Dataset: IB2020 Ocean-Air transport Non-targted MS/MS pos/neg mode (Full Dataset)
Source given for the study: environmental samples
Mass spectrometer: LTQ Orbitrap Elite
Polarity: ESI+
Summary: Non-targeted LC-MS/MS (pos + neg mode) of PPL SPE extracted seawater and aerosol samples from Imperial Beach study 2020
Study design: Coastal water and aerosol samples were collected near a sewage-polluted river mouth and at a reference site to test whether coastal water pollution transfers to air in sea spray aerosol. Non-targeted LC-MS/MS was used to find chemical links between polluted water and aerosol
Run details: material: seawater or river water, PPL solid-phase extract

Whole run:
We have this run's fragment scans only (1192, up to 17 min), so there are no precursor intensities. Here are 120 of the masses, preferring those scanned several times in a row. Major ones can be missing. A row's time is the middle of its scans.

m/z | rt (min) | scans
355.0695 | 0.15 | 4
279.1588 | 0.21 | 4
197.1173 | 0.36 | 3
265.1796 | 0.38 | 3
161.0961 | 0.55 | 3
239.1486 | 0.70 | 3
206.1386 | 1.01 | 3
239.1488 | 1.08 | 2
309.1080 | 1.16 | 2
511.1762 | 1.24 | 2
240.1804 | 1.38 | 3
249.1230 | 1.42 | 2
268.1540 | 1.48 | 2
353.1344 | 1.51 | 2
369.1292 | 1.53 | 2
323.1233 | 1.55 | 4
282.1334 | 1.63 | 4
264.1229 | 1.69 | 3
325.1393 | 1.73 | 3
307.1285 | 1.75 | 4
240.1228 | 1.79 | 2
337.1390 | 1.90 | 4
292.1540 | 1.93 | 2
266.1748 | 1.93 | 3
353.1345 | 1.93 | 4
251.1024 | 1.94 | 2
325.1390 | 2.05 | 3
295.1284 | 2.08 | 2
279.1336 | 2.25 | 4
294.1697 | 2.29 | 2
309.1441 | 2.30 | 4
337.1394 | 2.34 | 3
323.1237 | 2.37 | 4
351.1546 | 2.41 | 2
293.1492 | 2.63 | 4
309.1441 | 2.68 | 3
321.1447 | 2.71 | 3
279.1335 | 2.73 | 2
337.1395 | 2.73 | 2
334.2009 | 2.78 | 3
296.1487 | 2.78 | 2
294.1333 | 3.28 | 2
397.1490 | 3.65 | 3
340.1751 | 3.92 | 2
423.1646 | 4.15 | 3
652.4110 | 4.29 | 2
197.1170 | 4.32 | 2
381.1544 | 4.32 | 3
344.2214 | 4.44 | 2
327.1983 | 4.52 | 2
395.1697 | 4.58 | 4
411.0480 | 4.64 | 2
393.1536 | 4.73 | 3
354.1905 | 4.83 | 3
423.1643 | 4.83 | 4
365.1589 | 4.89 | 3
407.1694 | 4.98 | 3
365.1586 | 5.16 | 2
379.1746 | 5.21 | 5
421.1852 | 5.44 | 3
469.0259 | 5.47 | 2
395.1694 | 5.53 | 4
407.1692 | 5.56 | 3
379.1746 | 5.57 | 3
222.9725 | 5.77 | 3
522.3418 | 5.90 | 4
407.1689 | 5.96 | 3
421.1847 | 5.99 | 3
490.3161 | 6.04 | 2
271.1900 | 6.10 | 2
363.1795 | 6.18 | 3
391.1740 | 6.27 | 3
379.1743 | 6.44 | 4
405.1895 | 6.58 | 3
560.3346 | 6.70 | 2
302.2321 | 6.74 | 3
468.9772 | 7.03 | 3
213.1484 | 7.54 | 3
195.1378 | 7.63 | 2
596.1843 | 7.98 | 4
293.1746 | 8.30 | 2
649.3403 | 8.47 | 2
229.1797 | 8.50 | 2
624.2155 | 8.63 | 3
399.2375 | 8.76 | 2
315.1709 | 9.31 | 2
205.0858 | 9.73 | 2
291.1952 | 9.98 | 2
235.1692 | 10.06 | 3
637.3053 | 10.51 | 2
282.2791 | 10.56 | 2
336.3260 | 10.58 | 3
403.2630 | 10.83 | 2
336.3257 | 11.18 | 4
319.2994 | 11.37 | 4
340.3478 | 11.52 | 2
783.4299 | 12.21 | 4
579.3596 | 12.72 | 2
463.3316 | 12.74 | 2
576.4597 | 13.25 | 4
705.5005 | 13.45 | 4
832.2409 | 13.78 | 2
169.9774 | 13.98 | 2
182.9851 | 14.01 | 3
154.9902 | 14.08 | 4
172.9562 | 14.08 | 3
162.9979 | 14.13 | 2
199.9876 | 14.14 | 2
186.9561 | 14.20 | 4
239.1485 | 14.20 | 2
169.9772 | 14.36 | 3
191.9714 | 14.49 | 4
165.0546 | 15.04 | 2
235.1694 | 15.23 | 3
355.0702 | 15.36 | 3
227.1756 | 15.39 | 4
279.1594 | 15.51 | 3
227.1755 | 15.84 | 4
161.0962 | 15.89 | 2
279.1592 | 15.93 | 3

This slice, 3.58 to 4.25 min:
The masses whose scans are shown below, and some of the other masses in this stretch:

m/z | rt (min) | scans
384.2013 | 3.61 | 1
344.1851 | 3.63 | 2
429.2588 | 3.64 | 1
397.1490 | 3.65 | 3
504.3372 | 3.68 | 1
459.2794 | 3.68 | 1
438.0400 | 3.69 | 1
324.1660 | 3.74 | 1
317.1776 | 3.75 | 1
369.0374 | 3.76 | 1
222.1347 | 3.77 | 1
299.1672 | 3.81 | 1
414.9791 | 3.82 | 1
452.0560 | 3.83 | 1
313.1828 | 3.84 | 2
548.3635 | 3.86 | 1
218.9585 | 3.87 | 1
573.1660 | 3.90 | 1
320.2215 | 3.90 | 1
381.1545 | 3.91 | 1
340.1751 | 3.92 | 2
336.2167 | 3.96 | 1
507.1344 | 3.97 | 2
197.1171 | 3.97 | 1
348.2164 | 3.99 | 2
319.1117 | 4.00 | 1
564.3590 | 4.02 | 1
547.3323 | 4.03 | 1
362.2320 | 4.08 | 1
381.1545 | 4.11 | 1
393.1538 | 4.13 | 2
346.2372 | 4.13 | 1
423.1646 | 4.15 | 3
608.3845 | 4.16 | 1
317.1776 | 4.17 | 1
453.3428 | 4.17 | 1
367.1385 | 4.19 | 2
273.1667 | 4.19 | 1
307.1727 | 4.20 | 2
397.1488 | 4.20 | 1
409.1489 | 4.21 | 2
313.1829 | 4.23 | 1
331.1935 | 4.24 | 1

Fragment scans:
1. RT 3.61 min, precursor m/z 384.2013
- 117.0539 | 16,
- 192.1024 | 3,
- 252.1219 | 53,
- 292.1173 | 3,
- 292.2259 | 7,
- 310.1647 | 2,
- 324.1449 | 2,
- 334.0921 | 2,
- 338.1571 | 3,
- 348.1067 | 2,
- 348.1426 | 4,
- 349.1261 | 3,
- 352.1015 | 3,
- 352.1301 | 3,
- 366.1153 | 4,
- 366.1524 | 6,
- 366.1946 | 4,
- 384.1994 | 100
The ion is C19H30NO7+. A better scan would help confirm this.
Peak formulas, by exact mass:
117.0539 C5H9O3+
252.1219 C13H18NO4+
384.1994 precursor

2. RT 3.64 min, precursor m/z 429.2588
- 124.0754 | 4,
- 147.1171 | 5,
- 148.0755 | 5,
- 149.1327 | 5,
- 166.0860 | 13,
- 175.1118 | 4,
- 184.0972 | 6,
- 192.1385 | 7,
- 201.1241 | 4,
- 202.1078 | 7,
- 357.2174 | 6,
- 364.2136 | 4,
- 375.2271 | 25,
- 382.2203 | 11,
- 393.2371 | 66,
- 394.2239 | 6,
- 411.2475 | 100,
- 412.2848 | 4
Ion C21H37N2O7+, likely [M+H]+ of C21H36N2O7; structure open.
Peak formulas, by exact mass:
124.0754 C7H10NO+
147.1171 C11H15+
148.0755 C9H10NO+
149.1327 C11H17+
166.0860 C9H12NO2+
175.1118 C12H15O+
375.2271 C21H31N2O4+ (3 H2O lost)
382.2203 C20H32NO6+ (CH5NO lost)
393.2371 C21H33N2O5+ (2 H2O lost)
411.2475 C21H35N2O6+ (H2O lost)

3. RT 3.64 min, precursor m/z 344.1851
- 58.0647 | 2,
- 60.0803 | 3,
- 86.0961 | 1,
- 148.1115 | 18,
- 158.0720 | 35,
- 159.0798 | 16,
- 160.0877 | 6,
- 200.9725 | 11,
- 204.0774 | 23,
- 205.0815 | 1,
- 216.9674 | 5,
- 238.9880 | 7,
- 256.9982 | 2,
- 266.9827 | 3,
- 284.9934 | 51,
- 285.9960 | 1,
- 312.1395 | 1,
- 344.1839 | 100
By mass alone: 148.1115 C10H14N+, 60.0803 C3H10N+.

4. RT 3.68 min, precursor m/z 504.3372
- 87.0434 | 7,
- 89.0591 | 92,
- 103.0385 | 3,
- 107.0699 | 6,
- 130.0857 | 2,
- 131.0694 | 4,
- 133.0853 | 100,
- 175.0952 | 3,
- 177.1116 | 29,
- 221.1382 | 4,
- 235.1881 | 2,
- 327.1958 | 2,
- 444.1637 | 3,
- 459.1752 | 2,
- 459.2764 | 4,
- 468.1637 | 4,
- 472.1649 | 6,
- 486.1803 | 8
[M+NH4]+ of C22H46O11; best candidate, uncertain: CCOCCOCCOCCOCCOCCOCCOCCOCCOCCOCCO. Likely class: Organooxygen compounds.
Structure candidates for C22H46O11 [M+NH4]+, most likely first:
62% CCOCCOCCOCCOCCOCCOCCOCCOCCOCCOCCO
3% OCCOCCOCCOCCOCCCCOCCOCCOCCOCCOCCO
35% not listed
Peak formulas, by exact mass:
87.0434 C4H7O2+
89.0591 C4H9O2+
107.0699 C4H11O3+
133.0853 C6H13O3+
177.1116 C8H17O4+
221.1382 C10H21O5+

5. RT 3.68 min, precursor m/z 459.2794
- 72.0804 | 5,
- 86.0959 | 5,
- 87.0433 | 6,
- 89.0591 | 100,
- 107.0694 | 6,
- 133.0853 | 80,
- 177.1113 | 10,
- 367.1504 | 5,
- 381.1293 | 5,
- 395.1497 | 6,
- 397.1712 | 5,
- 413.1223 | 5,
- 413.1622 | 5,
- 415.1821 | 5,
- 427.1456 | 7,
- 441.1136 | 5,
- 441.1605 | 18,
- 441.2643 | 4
[M+H]+ of C20H42O11; best candidate, uncertain: decaethylene glycol, OCCOCCOCCOCCOCCOCCOCCOCCOCCOCCO. Likely class: Organooxygen compounds.
Structure candidates for C20H42O11 [M+H]+, most likely first:
52% decaethylene glycol, OCCOCCOCCOCCOCCOCCOCCOCCOCCOCCO
48% not listed
Peak formulas, by exact mass:
87.0433 C4H7O2+
89.0591 C4H9O2+
107.0694 C4H11O3+
133.0853 C6H13O3+
177.1113 C8H17O4+

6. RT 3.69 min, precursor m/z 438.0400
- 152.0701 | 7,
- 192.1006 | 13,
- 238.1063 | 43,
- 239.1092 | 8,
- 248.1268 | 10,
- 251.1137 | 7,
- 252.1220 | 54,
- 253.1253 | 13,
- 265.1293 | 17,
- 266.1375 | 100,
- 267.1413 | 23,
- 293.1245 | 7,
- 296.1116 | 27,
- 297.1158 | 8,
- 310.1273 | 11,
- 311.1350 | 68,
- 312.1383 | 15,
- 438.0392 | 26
By mass alone: 152.0701 C8H10NO2+.

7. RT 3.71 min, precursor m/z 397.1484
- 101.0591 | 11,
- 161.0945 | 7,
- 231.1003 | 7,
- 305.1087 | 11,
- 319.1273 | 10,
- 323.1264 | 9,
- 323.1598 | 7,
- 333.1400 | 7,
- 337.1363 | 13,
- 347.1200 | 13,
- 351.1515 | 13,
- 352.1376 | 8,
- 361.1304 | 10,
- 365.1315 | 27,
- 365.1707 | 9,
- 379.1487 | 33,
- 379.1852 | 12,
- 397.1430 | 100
Reads as metal adduct ion. A better scan would help confirm this.

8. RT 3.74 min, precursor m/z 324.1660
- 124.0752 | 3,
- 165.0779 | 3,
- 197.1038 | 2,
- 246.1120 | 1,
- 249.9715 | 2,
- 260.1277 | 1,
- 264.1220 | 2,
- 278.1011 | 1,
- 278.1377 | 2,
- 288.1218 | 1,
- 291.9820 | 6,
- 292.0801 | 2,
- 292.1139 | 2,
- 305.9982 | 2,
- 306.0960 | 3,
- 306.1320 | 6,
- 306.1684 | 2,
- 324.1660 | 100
By mass alone: 124.0752 C7H10NO+.

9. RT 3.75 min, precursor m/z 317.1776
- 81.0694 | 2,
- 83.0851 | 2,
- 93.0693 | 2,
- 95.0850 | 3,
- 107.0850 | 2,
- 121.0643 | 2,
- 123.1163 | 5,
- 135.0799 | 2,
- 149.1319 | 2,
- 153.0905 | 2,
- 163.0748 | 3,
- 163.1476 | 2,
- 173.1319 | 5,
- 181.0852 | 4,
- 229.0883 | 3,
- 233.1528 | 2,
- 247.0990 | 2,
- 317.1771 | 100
Ion formula probably C16H29O4S+. Another ion of the same compound would help confirm this.
Peak formulas, by exact mass:
81.0694 C6H9+
83.0851 C6H11+
93.0693 C7H9+
95.0850 C7H11+
107.0850 C8H11+
121.0643 C8H9O+
123.1163 C9H15+
135.0799 C9H11O+
149.1319 C11H17+
153.0905 C9H13O2+
163.0748 C10H11O2+
163.1476 C12H19+
173.1319 C13H17+
181.0852 C10H13O3+
229.0883 C11H17O3S+ (C5H12O lost)
233.1528 C15H21O2+
247.0990 C11H19O4S+ (C5H10 lost)
317.1771 precursor

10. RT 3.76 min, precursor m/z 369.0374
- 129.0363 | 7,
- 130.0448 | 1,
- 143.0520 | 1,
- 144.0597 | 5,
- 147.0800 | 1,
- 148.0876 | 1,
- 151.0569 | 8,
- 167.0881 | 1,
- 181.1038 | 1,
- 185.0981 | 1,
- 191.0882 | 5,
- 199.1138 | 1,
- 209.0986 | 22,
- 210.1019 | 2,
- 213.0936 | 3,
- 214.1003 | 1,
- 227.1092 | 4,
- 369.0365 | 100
Candidate ion formulas, none certain: C16H18O4PS2+, score 0.34.

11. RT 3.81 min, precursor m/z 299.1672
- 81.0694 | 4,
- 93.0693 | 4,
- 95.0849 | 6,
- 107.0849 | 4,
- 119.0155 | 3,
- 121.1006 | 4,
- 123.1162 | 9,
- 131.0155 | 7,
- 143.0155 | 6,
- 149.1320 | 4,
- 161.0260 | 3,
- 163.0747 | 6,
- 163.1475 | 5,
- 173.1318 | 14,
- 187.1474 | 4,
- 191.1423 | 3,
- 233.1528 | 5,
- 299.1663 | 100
Ion formula probably C16H27O3S+.
Peak formulas, by exact mass:
81.0694 C6H9+
93.0693 C7H9+
95.0849 C7H11+
107.0849 C8H11+
119.0155 C4H7O2S+
121.1006 C9H13+
123.1162 C9H15+
131.0155 C5H7O2S+
143.0155 C6H7O2S+
149.1320 C11H17+
161.0260 C6H9O3S+
163.0747 C10H11O2+
163.1475 C12H19+
173.1318 C13H17+
187.1474 C14H19+
191.1423 C13H19O+
233.1528 C15H21O2+
299.1663 precursor

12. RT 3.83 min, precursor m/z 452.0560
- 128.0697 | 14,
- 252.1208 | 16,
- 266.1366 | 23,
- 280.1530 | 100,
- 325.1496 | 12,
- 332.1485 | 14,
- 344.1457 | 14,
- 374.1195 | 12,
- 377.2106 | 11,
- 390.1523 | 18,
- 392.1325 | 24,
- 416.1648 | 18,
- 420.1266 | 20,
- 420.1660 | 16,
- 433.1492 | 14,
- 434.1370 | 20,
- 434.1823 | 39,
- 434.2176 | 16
By mass alone: 128.0697 C6H10NO2+.

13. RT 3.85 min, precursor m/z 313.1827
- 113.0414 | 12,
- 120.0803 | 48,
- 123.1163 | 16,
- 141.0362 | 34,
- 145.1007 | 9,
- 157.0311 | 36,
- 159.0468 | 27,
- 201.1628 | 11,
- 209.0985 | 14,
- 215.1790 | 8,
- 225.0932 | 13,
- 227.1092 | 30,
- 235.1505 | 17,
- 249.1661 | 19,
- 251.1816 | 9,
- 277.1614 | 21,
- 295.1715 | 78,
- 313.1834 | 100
Mass differences fit H2O to 295.1715, 2 H2O to 277.1614, CH2O2 + H2O to 249.1661. By mass alone: 123.1163 C9H15+.

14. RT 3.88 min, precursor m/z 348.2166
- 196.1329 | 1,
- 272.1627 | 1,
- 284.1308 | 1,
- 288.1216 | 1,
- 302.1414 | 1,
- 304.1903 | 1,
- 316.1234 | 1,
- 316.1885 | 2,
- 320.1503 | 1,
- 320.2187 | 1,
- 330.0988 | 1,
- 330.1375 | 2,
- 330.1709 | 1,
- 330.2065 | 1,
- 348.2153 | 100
Ion formula probably C20H30NO4+.

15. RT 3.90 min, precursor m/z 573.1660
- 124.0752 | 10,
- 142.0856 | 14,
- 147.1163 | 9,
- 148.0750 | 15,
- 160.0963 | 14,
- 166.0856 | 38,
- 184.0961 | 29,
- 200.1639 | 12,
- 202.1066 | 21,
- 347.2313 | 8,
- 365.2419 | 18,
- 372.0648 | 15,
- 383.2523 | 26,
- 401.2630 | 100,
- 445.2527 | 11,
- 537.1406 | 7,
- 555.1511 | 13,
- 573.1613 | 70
By mass alone: 166.0856 C9H12NO2+, 160.0963 C7H14NO3+, 147.1163 C11H15+, 142.0856 C7H12NO2+, 124.0752 C7H10NO+.

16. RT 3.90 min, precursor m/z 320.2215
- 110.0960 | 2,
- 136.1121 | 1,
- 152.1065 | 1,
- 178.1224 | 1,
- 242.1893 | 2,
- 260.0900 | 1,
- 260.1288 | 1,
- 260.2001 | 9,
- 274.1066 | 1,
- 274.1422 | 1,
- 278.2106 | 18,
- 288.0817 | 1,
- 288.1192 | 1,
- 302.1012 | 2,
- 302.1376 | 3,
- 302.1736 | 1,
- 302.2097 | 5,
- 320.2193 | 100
The ion is C19H30NO3+.
Peak formulas, by exact mass:
110.0960 C7H12N+
136.1121 C9H14N+
152.1065 C9H14NO+
242.1893 C17H24N+ (C2H6O3 lost)
260.2001 C17H26NO+ (C2H4O2 lost)
278.2106 C17H28NO2+ (C2H2O lost)
302.2097 C19H28NO2+ (H2O lost)
320.2193 precursor

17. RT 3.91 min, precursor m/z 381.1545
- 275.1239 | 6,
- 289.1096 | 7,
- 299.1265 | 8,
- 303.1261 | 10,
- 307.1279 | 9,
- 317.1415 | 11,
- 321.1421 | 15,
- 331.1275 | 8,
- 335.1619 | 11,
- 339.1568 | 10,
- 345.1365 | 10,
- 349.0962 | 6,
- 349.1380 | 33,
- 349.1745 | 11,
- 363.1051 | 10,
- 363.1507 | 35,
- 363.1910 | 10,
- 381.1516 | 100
Ion formula probably C19H25O8+. A better scan would help confirm this.

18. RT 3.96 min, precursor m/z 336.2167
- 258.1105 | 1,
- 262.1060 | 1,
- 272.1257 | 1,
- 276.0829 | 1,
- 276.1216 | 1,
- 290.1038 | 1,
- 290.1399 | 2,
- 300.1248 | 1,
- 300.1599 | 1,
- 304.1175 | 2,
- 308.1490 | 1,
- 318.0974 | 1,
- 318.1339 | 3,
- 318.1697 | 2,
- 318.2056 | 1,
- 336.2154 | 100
Likely calcium adduct ion: CaC13H34N3O4+.

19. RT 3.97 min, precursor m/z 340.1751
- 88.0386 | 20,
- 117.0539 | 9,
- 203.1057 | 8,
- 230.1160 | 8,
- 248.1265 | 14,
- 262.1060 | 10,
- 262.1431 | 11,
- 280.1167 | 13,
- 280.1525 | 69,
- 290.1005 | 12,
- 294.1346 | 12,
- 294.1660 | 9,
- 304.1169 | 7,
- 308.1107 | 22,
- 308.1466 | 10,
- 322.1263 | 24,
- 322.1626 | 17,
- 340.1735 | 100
Ion C17H26NO6+, likely [M+H]+ of C17H25NO6; structure open. Likely class: Carboxylic acids and derivatives.
Peak formulas, by exact mass:
88.0386 C3H6NO2+
117.0539 C5H9O3+
203.1057 C13H15O2+
230.1160 C14H16NO2+
248.1265 C14H18NO3+ (C3H8O3 lost)
262.1060 C14H16NO4+
262.1431 C15H20NO3+ (C2H6O3 lost)
280.1167 C14H18NO5+ (C3H8O lost)
280.1525 C15H22NO4+ (C2H4O2 lost)
322.1626 C17H24NO5+ (H2O lost)
340.1735 precursor

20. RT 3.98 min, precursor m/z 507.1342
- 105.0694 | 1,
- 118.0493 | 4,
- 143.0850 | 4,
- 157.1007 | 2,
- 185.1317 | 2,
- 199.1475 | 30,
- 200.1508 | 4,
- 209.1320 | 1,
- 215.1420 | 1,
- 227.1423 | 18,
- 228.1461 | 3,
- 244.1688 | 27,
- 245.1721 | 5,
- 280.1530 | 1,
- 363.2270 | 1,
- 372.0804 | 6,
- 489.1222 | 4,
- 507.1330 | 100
Mass differences fit H2O to 489.1222. By mass alone: 157.1007 C12H13+, 143.0850 C11H11+, 118.0493 C4H8NO3+.

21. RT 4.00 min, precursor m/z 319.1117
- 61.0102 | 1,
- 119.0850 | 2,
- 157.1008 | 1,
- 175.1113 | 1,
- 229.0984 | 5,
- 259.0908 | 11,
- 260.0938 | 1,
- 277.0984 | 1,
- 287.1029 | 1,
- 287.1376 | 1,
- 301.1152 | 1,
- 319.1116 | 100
Mass differences fit C2H4O2 to 259.0908. By mass alone: 157.1008 C12H13+, 119.0850 C9H11+.

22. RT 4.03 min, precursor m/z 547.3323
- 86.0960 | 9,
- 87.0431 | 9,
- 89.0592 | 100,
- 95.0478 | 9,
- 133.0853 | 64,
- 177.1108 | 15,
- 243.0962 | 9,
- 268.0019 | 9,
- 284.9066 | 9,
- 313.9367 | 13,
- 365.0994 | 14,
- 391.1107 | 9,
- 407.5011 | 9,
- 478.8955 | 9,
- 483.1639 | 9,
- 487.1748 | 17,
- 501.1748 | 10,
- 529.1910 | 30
Likely dodecaethylene glycol, OCCOCCOCCOCCOCCOCCOCCOCCOCCOCCOCCOCCO (C24H50O13, [M+H]+).
Structure candidates for C24H50O13 [M+H]+, most likely first:
81% dodecaethylene glycol, OCCOCCOCCOCCOCCOCCOCCOCCOCCOCCOCCOCCO
19% not listed
Peak formulas, by exact mass:
87.0431 C4H7O2+
89.0592 C4H9O2+
95.0478 C6H7O+
133.0853 C6H13O3+
177.1108 C8H17O4+

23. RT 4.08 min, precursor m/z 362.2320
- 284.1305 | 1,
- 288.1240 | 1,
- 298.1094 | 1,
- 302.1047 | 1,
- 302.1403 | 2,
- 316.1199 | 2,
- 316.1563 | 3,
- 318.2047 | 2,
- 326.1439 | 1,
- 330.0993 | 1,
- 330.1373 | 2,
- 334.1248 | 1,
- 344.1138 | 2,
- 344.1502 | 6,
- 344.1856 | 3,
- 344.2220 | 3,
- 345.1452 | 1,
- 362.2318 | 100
The ion is C21H32NO4+. A better scan would help confirm this.

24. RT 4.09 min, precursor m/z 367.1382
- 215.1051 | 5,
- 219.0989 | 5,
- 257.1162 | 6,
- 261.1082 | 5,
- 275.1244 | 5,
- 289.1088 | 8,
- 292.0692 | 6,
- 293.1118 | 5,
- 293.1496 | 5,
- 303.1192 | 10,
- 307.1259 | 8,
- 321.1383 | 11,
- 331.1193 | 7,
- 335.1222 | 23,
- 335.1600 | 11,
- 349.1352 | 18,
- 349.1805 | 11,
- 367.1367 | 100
The ion is C18H23O8+. A better scan would help confirm this.

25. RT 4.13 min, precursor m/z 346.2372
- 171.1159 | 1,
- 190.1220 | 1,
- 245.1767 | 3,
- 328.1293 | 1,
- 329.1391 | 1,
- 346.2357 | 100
Ion formula probably C21H32NO3+.
Peak formulas, by exact mass:
171.1159 C13H15+
190.1220 C12H16NO+
245.1767 C16H23NO+•
346.2357 precursor

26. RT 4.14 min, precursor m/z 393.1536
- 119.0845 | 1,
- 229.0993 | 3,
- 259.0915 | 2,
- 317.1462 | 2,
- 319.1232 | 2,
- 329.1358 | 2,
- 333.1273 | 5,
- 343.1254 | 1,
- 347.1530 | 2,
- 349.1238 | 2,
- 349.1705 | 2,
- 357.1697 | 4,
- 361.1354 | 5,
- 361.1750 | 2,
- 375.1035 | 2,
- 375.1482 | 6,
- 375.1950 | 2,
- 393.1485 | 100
Mass differences fit CH2O2 + H2O to 329.1358.

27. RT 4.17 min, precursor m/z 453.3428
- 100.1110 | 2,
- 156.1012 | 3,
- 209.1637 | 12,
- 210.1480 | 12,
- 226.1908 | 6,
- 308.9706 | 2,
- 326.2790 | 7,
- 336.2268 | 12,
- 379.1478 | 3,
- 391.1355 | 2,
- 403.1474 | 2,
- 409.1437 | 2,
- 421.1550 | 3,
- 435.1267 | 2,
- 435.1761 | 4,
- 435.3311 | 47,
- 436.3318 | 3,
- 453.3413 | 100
[M+H]+ of C24H44N4O4; best candidate, uncertain: O=C1CCCCC(=O)NCCCCCCNC(=O)CCCCC(=O)NCCCCCCN1. Likely class: Lactams.
Structure candidates for C24H44N4O4 [M+H]+, most likely first:
60% O=C1CCCCC(=O)NCCCCCCNC(=O)CCCCC(=O)NCCCCCCN1
8% O=C1CCCCCNC(=O)CCCCCNC(=O)CCCCCNC(=O)CCCCCN1
32% not listed
Peak formulas, by exact mass:
100.1110 C6H14N+
156.1012 C8H14NO2+
209.1637 C12H21N2O+
210.1480 C12H20NO2+
226.1908 C12H24N3O+
326.2790 C18H36N3O2+
336.2268 C18H30N3O3+
435.3311 C24H43N4O3+ (H2O lost)
453.3413 precursor

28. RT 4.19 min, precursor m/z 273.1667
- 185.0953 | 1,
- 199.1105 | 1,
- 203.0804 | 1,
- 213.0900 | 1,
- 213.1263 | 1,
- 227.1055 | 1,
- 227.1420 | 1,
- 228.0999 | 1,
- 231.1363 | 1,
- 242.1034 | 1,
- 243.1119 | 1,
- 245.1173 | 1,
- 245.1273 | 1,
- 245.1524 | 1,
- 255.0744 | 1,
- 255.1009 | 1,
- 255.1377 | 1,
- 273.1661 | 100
The ion is C12H26NaO5+. Another ion of the same compound would help confirm this.

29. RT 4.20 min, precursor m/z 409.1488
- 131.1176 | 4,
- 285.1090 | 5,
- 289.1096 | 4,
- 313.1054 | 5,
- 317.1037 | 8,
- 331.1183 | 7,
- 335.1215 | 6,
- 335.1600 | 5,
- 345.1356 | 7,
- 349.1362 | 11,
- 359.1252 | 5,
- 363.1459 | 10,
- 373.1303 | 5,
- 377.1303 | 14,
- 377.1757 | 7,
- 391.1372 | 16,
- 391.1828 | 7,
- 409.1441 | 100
Mass differences fit H2O to 391.1372. By mass alone: 131.1176 C6H15N2O+.

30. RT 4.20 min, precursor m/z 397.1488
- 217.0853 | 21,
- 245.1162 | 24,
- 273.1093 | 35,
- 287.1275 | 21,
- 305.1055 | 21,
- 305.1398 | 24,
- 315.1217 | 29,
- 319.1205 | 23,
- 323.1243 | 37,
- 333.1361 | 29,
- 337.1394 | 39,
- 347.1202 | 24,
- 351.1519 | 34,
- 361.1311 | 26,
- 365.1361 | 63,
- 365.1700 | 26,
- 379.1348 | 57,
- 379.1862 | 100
Mass differences fit C6H12O6 to 217.0853.

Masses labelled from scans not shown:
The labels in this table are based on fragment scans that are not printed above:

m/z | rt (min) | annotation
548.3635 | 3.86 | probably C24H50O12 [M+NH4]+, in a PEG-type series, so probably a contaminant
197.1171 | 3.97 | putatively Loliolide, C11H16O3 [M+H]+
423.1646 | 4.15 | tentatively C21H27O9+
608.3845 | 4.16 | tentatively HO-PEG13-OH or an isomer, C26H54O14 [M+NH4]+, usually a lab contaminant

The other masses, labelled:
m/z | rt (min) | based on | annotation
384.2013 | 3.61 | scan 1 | probably C19H30NO7+
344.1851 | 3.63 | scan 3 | unlabelled
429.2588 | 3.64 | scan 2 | probably C21H36N2O7 [M+H]+
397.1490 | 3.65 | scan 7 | probably a metal adduct ion
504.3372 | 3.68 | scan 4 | tentatively CCOCCOCCOCCOCCOCCOCCOCCOCCOCCOCCO, C22H46O11 [M+NH4]+, usually a lab contaminant
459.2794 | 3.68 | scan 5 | tentatively decaethylene glycol, C20H42O11 [M+H]+, usually a lab contaminant
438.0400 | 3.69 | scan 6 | unlabelled
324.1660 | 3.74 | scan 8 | unlabelled
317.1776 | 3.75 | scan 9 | tentatively C16H29O4S+
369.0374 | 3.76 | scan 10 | unlabelled
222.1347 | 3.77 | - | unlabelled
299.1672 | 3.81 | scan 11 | tentatively C16H27O3S+
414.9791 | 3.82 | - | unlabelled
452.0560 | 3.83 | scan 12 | unlabelled
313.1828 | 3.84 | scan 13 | unlabelled
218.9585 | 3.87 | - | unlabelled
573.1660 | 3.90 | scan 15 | unlabelled
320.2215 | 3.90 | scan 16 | C19H30NO3+
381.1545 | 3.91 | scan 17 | tentatively C19H25O8+
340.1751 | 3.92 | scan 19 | probably C17H25NO6 [M+H]+
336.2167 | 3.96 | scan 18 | probably a calcium adduct ion
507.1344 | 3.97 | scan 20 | unlabelled
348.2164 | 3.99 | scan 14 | tentatively C20H30NO4+
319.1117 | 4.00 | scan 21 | unlabelled
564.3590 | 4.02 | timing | probably [M+NH4]+ of the molecule that gives 547.3323 (likely dodecaethylene glycol), usually a lab contaminant
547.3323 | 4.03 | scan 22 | likely dodecaethylene glycol, C24H50O13 [M+H]+, usually a lab contaminant
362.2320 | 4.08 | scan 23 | probably C21H32NO4+
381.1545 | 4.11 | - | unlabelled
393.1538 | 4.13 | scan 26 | unlabelled
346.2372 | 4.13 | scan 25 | tentatively C21H32NO3+
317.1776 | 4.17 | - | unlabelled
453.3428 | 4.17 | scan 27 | tentatively O=C1CCCCC(=O)NCCCCCCNC(=O)CCCCC(=O)NCCCCCCN1, C24H44N4O4 [M+H]+, usually a lab contaminant
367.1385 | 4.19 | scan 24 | probably C18H23O8+
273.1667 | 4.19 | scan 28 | probably C12H26NaO5+
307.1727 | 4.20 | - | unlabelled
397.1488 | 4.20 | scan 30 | unlabelled
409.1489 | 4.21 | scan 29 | unlabelled
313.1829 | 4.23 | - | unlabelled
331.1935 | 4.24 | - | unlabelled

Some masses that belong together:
- At 4.03 min, 2 masses probably come from one molecule, likely dodecaethylene glycol (C24H50O13), usually a lab contaminant: 547.3323 [M+H]+ and 564.3590 [M+NH4]+.